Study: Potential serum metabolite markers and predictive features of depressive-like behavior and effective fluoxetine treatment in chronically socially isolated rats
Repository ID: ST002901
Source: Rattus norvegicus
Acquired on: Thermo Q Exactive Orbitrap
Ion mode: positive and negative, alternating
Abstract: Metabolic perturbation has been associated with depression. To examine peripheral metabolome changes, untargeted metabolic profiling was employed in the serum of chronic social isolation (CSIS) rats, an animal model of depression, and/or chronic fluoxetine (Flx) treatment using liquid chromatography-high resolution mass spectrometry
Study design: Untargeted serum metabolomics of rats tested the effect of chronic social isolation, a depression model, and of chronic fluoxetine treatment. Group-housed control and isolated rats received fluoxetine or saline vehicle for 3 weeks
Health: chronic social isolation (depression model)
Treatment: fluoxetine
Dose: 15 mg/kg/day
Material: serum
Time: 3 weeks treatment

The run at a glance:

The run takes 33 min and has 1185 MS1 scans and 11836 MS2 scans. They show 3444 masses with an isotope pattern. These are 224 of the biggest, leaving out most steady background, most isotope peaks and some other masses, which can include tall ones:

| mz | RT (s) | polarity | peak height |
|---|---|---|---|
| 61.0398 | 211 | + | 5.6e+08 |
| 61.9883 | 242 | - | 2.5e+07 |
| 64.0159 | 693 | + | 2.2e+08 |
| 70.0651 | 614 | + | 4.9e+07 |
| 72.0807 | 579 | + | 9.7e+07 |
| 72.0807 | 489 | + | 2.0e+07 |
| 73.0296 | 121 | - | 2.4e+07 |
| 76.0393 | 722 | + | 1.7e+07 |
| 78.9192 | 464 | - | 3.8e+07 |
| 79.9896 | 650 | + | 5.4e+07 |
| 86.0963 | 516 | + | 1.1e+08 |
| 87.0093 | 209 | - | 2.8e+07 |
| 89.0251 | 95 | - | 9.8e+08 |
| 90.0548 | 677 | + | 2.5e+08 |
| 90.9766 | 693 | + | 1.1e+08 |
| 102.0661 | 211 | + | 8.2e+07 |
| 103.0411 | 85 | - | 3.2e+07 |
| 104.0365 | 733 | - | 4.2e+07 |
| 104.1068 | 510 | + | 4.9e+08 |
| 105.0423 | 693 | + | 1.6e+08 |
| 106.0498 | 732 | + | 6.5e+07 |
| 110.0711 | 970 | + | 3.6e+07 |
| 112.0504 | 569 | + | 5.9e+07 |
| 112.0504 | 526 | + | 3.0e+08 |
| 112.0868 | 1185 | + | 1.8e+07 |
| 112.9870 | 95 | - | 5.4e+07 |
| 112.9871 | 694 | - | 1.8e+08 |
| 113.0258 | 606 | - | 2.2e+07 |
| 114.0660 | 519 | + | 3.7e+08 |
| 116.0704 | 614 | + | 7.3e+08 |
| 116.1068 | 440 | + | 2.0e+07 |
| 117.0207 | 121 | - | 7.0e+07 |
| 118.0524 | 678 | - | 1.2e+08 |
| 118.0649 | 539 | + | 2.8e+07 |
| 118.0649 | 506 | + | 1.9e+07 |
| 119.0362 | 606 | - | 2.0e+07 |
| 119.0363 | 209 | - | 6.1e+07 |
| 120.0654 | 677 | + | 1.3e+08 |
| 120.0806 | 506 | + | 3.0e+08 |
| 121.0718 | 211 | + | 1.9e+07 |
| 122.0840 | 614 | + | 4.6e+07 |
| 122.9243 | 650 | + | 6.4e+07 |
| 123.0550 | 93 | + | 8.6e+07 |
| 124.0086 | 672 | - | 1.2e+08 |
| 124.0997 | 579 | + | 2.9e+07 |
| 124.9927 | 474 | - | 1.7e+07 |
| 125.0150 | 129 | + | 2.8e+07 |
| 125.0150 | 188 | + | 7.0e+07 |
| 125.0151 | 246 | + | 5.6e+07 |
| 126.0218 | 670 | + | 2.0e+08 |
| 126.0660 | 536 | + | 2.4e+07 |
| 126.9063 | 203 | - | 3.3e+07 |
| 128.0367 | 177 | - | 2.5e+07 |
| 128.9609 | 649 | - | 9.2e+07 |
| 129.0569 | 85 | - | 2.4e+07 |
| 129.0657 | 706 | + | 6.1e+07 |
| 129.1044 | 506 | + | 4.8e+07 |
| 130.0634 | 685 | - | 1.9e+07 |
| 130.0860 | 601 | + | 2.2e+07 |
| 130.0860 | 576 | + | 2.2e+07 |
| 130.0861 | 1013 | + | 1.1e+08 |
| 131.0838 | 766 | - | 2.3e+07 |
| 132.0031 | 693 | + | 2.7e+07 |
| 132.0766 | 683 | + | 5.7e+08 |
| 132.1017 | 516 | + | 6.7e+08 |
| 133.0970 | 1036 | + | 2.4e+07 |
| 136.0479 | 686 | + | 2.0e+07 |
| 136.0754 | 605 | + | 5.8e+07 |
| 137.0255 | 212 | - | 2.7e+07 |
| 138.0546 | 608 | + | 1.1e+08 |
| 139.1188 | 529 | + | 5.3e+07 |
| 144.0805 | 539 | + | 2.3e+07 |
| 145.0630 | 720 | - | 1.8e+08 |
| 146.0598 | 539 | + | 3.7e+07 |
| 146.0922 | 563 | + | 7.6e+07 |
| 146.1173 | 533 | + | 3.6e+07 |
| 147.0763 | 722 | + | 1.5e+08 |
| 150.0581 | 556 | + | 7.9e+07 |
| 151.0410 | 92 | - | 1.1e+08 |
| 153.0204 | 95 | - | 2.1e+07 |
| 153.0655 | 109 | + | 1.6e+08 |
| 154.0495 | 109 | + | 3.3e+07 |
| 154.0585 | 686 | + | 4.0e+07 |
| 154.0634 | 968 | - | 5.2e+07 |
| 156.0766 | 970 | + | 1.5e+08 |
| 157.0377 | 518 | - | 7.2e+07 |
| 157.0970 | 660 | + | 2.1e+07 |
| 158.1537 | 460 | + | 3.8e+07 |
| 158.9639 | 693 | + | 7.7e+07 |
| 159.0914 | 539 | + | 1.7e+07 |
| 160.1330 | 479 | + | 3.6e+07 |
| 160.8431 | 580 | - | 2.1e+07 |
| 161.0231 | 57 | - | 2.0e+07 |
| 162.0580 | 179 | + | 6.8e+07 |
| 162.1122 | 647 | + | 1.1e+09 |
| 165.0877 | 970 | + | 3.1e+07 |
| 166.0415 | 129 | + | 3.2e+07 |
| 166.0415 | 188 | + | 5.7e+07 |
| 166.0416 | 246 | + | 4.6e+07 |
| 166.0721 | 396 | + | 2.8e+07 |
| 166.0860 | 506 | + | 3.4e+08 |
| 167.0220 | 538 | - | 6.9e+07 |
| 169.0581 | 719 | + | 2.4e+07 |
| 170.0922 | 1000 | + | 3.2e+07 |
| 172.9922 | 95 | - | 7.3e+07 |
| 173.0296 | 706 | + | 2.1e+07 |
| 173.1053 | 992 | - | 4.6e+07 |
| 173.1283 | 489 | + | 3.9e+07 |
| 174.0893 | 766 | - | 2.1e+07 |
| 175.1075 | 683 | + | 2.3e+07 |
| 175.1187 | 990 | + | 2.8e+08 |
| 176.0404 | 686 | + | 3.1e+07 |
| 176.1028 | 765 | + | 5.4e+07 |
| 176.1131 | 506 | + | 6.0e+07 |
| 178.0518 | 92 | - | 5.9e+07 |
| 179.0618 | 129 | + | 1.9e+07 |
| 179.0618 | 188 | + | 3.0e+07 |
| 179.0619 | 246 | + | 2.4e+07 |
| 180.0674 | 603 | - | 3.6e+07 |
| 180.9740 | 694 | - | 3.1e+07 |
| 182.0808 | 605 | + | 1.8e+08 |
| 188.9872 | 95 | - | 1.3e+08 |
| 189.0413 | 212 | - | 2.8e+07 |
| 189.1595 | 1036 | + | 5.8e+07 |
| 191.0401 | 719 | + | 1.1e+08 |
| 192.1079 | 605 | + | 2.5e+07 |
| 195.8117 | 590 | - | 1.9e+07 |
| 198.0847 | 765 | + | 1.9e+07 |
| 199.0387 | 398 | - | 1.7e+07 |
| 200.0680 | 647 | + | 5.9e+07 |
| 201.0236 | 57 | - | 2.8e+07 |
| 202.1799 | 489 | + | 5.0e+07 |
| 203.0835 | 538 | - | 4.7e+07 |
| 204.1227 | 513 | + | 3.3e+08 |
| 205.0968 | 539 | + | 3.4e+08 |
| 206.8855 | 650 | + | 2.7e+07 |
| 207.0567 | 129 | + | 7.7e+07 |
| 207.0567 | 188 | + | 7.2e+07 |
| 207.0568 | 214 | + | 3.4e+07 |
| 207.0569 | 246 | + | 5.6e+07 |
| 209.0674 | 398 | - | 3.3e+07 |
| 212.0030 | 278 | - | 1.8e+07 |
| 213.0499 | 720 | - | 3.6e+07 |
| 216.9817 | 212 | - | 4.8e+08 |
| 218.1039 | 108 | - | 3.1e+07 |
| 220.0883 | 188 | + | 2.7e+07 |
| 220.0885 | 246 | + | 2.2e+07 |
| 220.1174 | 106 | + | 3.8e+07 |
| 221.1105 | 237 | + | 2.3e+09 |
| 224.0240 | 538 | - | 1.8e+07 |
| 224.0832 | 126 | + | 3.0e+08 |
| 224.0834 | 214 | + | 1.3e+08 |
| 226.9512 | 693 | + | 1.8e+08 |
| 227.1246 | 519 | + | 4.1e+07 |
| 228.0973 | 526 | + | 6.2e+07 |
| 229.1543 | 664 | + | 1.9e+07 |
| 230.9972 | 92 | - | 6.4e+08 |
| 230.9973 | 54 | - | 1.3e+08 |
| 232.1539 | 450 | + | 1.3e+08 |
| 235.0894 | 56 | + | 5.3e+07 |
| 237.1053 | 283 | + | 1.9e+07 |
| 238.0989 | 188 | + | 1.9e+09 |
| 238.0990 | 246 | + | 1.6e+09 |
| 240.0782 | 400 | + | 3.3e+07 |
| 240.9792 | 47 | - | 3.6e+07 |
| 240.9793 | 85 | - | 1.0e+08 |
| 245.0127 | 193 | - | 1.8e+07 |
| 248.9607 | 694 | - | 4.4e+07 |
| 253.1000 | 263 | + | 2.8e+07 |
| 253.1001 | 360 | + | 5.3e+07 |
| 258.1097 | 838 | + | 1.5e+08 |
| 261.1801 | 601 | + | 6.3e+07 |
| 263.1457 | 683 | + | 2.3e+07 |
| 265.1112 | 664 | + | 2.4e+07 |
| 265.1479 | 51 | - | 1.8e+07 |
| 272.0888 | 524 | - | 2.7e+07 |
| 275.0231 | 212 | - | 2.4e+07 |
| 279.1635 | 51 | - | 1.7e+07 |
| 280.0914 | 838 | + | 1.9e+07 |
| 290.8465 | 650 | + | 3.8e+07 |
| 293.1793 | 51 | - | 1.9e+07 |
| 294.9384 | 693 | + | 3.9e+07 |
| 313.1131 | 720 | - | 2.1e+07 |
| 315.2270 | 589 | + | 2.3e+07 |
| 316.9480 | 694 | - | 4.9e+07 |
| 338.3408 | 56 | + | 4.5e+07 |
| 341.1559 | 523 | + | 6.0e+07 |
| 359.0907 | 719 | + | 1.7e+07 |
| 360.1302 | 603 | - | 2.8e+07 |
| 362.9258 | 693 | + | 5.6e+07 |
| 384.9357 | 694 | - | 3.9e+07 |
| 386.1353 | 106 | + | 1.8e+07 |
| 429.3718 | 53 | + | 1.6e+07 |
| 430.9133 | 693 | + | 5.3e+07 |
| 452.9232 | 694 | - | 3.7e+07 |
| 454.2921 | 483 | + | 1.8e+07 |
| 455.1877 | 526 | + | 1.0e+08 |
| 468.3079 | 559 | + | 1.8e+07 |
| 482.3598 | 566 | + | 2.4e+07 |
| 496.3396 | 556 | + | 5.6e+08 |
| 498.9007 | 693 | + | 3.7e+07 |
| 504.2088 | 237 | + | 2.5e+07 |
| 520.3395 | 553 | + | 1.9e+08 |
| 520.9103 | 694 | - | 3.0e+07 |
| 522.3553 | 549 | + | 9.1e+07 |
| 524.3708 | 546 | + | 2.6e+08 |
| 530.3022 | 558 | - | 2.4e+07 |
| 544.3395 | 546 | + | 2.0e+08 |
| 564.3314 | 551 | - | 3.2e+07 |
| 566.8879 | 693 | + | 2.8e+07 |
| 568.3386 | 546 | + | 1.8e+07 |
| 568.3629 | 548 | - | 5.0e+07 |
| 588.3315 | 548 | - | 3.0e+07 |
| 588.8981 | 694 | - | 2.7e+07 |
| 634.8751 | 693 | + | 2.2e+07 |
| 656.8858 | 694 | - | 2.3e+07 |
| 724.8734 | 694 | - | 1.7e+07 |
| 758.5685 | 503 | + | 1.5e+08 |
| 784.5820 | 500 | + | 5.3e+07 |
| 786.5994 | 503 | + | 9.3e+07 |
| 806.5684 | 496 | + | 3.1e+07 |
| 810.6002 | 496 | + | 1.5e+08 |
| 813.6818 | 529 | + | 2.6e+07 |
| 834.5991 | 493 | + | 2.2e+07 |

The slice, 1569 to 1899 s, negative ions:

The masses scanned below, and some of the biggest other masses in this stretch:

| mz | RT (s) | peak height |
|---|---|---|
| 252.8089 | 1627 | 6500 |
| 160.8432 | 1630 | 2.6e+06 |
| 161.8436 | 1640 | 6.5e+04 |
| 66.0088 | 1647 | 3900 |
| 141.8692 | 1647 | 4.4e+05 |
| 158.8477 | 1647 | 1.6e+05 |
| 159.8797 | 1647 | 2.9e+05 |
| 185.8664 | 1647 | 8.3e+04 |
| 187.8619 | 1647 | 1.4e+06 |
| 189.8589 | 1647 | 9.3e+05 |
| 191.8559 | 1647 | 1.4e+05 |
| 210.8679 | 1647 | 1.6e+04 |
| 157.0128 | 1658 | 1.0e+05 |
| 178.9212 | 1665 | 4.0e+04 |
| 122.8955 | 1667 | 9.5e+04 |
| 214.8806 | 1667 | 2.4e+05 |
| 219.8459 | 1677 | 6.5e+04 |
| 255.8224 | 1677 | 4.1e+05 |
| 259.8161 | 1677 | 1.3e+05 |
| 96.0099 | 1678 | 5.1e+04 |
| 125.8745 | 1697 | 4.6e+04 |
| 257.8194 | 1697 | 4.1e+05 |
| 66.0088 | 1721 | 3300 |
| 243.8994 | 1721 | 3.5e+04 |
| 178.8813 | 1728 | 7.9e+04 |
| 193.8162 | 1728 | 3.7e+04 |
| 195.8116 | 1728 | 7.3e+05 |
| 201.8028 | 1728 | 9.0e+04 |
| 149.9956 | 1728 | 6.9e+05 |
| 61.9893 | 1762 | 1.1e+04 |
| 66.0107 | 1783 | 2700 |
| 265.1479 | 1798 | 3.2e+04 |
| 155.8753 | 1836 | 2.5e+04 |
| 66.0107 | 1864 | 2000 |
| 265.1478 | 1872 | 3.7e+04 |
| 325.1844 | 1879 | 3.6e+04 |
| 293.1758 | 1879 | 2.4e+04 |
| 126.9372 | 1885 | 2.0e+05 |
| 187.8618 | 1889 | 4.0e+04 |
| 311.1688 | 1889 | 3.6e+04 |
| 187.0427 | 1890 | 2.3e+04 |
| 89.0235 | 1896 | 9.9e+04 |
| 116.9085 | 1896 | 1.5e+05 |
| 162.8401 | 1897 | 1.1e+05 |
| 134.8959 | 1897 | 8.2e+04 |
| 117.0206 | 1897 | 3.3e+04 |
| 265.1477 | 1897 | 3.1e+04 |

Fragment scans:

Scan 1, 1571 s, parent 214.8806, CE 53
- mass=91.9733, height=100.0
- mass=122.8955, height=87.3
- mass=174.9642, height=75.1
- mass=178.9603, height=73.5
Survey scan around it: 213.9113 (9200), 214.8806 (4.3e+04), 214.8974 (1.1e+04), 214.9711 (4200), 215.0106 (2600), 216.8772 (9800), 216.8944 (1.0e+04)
Likely inorganic or metal-containing ion.

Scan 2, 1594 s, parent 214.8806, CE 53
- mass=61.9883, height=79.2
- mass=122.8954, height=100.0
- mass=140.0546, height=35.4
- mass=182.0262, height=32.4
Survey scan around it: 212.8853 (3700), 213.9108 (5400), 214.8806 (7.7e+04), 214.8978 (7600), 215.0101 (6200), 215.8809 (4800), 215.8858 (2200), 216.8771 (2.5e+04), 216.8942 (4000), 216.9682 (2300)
Likely inorganic or metal-containing ion. A better scan would help confirm this.

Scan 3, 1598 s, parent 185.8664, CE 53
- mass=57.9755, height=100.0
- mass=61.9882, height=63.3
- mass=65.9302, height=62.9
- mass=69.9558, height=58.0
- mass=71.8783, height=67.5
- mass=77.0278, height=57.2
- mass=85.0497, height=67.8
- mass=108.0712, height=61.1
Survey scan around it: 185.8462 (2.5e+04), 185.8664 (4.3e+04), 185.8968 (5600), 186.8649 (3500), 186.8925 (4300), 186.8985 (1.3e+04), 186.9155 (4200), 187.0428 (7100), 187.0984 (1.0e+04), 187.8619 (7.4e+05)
Likely inorganic or metal-containing ion.

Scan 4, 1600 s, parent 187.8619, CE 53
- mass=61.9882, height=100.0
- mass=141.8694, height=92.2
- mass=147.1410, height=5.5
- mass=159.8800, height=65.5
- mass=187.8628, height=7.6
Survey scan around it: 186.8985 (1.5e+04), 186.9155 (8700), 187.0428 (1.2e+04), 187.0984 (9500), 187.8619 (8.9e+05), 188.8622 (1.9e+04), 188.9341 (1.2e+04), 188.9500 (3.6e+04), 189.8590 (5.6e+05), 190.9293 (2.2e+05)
Likely inorganic or metal-containing ion.

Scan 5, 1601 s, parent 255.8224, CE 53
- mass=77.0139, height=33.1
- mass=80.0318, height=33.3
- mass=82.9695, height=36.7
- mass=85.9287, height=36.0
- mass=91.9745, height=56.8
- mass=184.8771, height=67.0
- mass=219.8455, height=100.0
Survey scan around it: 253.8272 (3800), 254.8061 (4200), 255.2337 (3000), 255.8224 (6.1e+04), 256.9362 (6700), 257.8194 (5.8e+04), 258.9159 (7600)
Likely inorganic or metal-containing ion.

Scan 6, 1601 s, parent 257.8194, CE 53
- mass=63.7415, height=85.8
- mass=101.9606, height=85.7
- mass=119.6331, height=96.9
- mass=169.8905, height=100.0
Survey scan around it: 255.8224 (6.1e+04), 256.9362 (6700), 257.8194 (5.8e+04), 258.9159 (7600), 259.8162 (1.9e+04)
Likely inorganic or metal-containing ion. A better scan would help confirm this.

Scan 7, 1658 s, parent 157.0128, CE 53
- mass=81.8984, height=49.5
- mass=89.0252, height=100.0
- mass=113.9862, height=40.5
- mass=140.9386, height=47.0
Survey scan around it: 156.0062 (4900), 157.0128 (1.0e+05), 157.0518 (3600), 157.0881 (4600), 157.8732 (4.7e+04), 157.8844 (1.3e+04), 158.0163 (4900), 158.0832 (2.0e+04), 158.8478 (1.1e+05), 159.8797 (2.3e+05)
Likely inorganic or metal-containing ion.

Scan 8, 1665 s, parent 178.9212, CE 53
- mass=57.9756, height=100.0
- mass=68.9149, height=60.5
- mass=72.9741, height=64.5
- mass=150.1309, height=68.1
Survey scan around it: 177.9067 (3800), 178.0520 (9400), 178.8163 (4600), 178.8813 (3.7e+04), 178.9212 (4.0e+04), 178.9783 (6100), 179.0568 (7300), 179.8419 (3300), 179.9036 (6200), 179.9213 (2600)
Likely inorganic or metal-containing ion. The spectrum may be mixed.

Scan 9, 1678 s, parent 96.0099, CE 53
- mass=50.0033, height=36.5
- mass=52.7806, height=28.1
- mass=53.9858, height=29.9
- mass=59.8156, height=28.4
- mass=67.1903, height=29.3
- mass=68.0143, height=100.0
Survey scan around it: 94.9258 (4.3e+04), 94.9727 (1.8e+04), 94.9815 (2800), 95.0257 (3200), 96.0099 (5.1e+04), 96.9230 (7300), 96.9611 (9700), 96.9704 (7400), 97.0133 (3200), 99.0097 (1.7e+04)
Ion formula probably C4H2NO2-.
Assigned peaks:
50.0033 = C3N- (loss of CH2O2)
68.0143 = C3H2NO- (loss of CO)

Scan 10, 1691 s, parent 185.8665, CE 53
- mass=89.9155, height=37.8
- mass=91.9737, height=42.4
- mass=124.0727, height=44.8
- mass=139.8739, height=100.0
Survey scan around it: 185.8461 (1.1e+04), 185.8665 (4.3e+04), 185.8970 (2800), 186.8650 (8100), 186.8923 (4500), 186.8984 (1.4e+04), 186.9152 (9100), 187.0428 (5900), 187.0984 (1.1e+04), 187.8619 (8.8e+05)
Likely inorganic or metal-containing ion.

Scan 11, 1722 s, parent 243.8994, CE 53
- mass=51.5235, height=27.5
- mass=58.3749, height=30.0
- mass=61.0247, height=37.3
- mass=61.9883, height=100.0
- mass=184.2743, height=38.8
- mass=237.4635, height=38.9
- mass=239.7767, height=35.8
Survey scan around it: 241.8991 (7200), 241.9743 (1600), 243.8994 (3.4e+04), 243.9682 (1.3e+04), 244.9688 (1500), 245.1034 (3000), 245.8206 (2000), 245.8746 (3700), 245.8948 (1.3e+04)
Likely inorganic or metal-containing ion. A better scan would help confirm this.

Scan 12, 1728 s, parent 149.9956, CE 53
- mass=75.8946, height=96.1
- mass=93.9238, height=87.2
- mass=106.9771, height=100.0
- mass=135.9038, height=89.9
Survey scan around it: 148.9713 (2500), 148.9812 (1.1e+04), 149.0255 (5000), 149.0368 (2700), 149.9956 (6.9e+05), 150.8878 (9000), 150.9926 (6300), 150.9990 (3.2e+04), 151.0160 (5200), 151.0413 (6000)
Likely inorganic or metal-containing ion.

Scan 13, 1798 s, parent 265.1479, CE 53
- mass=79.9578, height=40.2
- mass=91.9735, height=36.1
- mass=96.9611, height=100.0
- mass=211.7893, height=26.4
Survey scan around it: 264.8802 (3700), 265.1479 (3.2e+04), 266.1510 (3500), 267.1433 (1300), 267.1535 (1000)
Likely formula C12H26O4S ([M-H]-, ion C12H25O4S-). Likely class: Organic sulfuric acids and derivatives.
Assigned peaks:
96.9611 = HO4S-

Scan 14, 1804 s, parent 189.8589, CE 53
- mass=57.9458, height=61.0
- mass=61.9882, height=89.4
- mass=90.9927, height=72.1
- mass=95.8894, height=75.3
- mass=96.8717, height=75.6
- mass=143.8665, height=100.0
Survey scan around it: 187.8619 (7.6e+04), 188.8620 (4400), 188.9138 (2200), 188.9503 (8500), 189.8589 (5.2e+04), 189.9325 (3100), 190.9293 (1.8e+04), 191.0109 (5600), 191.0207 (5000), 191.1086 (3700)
Likely inorganic or metal-containing ion.

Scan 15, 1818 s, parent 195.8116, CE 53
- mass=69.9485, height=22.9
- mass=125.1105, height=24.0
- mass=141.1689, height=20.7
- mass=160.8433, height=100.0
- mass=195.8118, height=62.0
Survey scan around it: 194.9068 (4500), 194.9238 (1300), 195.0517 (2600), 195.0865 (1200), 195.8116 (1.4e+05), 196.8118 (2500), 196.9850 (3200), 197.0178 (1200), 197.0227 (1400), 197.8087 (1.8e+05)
Likely inorganic or metal-containing ion.

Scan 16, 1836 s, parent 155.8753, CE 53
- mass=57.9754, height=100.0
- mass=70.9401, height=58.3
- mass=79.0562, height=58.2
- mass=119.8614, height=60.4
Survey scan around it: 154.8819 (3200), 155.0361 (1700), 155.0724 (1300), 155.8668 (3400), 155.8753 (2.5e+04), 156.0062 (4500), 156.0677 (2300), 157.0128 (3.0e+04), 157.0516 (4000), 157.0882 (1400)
Likely inorganic or metal-containing ion.

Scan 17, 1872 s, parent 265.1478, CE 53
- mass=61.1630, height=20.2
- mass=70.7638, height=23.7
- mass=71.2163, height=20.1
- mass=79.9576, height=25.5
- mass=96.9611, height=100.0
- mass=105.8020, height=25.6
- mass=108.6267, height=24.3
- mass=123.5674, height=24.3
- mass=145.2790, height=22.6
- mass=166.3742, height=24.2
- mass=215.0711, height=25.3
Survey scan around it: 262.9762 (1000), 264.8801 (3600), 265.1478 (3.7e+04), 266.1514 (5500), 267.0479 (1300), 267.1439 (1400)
Likely formula C12H26O4S ([M-H]-, ion C12H25O4S-). Some main peaks are unassigned, so the spectrum may be mixed.

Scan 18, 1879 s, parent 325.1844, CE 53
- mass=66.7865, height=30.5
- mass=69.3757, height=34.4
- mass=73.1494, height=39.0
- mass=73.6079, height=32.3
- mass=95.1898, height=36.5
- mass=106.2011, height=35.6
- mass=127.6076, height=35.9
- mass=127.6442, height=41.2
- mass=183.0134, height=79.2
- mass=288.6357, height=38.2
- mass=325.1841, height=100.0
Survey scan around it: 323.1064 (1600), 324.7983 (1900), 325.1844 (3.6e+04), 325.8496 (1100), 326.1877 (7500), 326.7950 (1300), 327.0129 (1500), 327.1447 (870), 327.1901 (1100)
The ion is C18H29O3S-. A better scan would help confirm this. Some main peaks are unassigned, so the spectrum may be mixed.

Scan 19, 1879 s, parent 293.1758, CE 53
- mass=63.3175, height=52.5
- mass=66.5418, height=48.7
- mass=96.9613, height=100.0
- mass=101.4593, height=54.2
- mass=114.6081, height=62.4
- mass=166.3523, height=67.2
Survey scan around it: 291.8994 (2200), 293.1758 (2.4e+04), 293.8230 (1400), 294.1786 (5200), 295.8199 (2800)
Ion formula probably C17H25O4-. A better scan would help confirm this. Some main peaks are unassigned, so the spectrum may be mixed.

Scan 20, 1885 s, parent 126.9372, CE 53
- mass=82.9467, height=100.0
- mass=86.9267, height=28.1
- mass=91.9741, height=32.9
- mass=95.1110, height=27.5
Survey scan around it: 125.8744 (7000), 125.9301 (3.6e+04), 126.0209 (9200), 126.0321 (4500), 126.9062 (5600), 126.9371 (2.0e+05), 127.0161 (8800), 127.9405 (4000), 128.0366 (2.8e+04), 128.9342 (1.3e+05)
Likely inorganic or metal-containing ion.

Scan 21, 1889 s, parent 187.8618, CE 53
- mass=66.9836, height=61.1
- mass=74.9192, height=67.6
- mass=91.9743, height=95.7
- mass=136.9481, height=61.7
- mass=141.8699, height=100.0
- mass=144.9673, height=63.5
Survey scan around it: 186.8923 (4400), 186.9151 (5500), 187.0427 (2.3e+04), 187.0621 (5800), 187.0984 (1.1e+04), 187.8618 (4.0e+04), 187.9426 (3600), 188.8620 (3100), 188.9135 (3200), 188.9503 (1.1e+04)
Likely inorganic or metal-containing ion.

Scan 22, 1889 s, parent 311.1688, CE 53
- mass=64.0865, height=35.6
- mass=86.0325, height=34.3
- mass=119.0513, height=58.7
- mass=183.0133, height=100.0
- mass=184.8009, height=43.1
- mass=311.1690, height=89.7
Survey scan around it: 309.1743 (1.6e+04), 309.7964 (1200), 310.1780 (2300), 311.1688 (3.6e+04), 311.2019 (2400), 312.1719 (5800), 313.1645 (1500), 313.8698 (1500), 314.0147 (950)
Likely formula C17H28O3S ([M-H]-, ion C17H27O3S-). A better scan would help confirm this.
Assigned peaks:
119.0513 = C8H7O-
183.0133 = C8H7O3S-
311.1690 = C17H27O3S- precursor
Candidates for C17H28O3S [M-H]-, with the chance of each:
4-undecan-3-ylbenzenesulfonic acid, CCCCCCCCC(CC)c1ccc(S(=O)(=O)O)cc1, p=0.09
C11-LAS, CCCCCCC(CCCC)c1ccc(S(=O)(=O)O)cc1, p=0.06
4-undecan-6-ylbenzenesulfonic acid, CCCCCC(CCCCC)c1ccc(S(=O)(=O)O)cc1, p=0.04
4-undecan-2-ylbenzenesulfonic acid, CCCCCCCCCC(C)c1ccc(S(=O)(=O)O)cc1, p=0.03
none of these, p=0.78

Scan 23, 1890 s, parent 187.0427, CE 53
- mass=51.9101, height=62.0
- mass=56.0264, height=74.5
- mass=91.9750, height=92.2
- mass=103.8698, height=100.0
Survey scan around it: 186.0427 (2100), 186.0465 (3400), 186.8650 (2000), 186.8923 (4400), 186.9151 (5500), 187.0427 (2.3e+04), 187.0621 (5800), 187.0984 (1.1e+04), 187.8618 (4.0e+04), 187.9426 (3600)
Ion formula probably C8H11O3S-. A better scan would help confirm this. Some main peaks are unassigned, so the spectrum may be mixed. The spectrum may be mixed.

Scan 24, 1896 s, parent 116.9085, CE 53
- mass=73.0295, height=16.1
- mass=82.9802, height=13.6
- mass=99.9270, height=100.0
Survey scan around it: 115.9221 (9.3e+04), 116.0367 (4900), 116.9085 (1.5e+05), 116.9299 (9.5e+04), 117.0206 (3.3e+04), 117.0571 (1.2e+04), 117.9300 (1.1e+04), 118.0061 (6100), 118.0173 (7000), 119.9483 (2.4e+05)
Likely inorganic or metal-containing ion. The spectrum may be mixed.

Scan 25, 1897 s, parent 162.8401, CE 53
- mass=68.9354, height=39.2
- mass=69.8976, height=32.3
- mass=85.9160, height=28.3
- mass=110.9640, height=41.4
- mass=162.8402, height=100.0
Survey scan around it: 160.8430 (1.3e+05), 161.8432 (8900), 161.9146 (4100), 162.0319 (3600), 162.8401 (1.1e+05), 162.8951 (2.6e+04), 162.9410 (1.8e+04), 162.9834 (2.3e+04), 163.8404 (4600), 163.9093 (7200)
Likely inorganic or metal-containing ion.

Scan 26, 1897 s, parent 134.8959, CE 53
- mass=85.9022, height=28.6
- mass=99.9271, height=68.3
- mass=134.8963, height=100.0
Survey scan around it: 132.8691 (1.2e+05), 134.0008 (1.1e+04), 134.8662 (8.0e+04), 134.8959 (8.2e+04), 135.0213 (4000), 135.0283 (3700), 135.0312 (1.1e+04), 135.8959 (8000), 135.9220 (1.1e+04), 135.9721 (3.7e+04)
Likely inorganic or metal-containing ion. A better scan would help confirm this. The spectrum may be mixed.

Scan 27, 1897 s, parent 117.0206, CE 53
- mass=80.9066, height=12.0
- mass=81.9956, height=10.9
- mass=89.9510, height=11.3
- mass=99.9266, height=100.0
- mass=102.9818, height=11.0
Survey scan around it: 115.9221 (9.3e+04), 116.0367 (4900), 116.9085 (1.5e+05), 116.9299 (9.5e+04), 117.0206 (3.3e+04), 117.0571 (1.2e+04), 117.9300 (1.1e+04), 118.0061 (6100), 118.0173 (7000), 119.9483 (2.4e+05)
Likely inorganic or metal-containing ion. The spectrum may be mixed.

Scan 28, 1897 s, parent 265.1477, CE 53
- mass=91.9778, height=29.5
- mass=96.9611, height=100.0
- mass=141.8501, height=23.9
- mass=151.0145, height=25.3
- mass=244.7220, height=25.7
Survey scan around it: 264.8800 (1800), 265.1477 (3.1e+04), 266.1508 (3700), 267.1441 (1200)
Likely formula C12H26O4S ([M-H]-, ion C12H25O4S-). Some main peaks are unassigned, so the spectrum may be mixed.

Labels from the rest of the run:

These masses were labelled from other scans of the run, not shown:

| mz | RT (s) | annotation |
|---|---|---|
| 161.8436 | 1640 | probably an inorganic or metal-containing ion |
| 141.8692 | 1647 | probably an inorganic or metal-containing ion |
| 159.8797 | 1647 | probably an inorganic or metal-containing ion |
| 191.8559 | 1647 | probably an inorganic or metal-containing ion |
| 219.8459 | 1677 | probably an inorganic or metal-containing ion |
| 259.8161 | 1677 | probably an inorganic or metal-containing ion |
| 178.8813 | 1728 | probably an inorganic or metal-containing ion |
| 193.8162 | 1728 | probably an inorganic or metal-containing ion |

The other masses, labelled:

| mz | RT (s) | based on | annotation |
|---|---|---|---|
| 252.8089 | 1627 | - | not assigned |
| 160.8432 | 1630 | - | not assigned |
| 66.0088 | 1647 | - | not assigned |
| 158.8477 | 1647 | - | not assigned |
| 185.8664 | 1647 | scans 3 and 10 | probably an inorganic or metal-containing ion |
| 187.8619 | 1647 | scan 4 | probably an inorganic or metal-containing ion |
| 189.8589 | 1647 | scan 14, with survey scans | probably an isotope peak of 187.8619 |
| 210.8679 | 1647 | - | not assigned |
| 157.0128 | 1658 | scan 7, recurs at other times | probably an inorganic or metal-containing ion (perhaps background, or a peak's tail) |
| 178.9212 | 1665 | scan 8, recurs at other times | probably an inorganic or metal-containing ion (perhaps background, or a peak's tail) |
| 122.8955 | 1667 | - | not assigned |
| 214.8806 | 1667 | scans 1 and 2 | probably an inorganic or metal-containing ion |
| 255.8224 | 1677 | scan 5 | probably an inorganic or metal-containing ion |
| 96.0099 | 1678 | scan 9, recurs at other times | tentatively C4H2NO2- (perhaps background, or a peak's tail) |
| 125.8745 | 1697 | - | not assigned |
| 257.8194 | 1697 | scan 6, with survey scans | probably an isotope peak of 255.8224 |
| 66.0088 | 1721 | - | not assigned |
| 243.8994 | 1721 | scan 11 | probably an inorganic or metal-containing ion |
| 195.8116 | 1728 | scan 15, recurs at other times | probably an inorganic or metal-containing ion (perhaps background, or a peak's tail) |
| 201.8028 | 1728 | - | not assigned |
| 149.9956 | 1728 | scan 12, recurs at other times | probably an inorganic or metal-containing ion (perhaps background, or a peak's tail) |
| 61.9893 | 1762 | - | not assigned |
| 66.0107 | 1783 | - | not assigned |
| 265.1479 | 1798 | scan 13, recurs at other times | probably C12H26O4S [M-H]- (perhaps background, or a peak's tail) |
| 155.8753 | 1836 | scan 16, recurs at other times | probably an inorganic or metal-containing ion (perhaps background, or a peak's tail) |
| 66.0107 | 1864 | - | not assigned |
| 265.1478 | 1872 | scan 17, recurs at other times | probably C12H26O4S [M-H]- (the spectrum may be mixed) (perhaps background, or a peak's tail) |
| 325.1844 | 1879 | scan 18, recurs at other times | probably C18H29O3S- (the spectrum may be mixed) (perhaps background, or a peak's tail) |
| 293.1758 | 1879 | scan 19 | tentatively C17H25O4- (the spectrum may be mixed) |
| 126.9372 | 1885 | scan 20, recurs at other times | probably an inorganic or metal-containing ion (perhaps background, or a peak's tail) |
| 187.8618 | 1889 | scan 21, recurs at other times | probably an inorganic or metal-containing ion (perhaps background, or a peak's tail) |
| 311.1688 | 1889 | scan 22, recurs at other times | probably C17H28O3S [M-H]- (perhaps background, or a peak's tail) |
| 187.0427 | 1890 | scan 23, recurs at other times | tentatively C8H11O3S- (the spectrum may be mixed) (perhaps background, or a peak's tail) |
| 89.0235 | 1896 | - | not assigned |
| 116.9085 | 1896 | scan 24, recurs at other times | probably an inorganic or metal-containing ion (perhaps background, or a peak's tail) |
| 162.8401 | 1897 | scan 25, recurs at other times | probably an inorganic or metal-containing ion (perhaps background, or a peak's tail) |
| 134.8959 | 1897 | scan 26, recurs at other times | probably an inorganic or metal-containing ion (perhaps background, or a peak's tail) |
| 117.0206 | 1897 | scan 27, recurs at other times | probably an inorganic or metal-containing ion (perhaps background, or a peak's tail) |
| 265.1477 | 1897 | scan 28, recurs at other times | probably C12H26O4S [M-H]- (the spectrum may be mixed) (perhaps background, or a peak's tail) |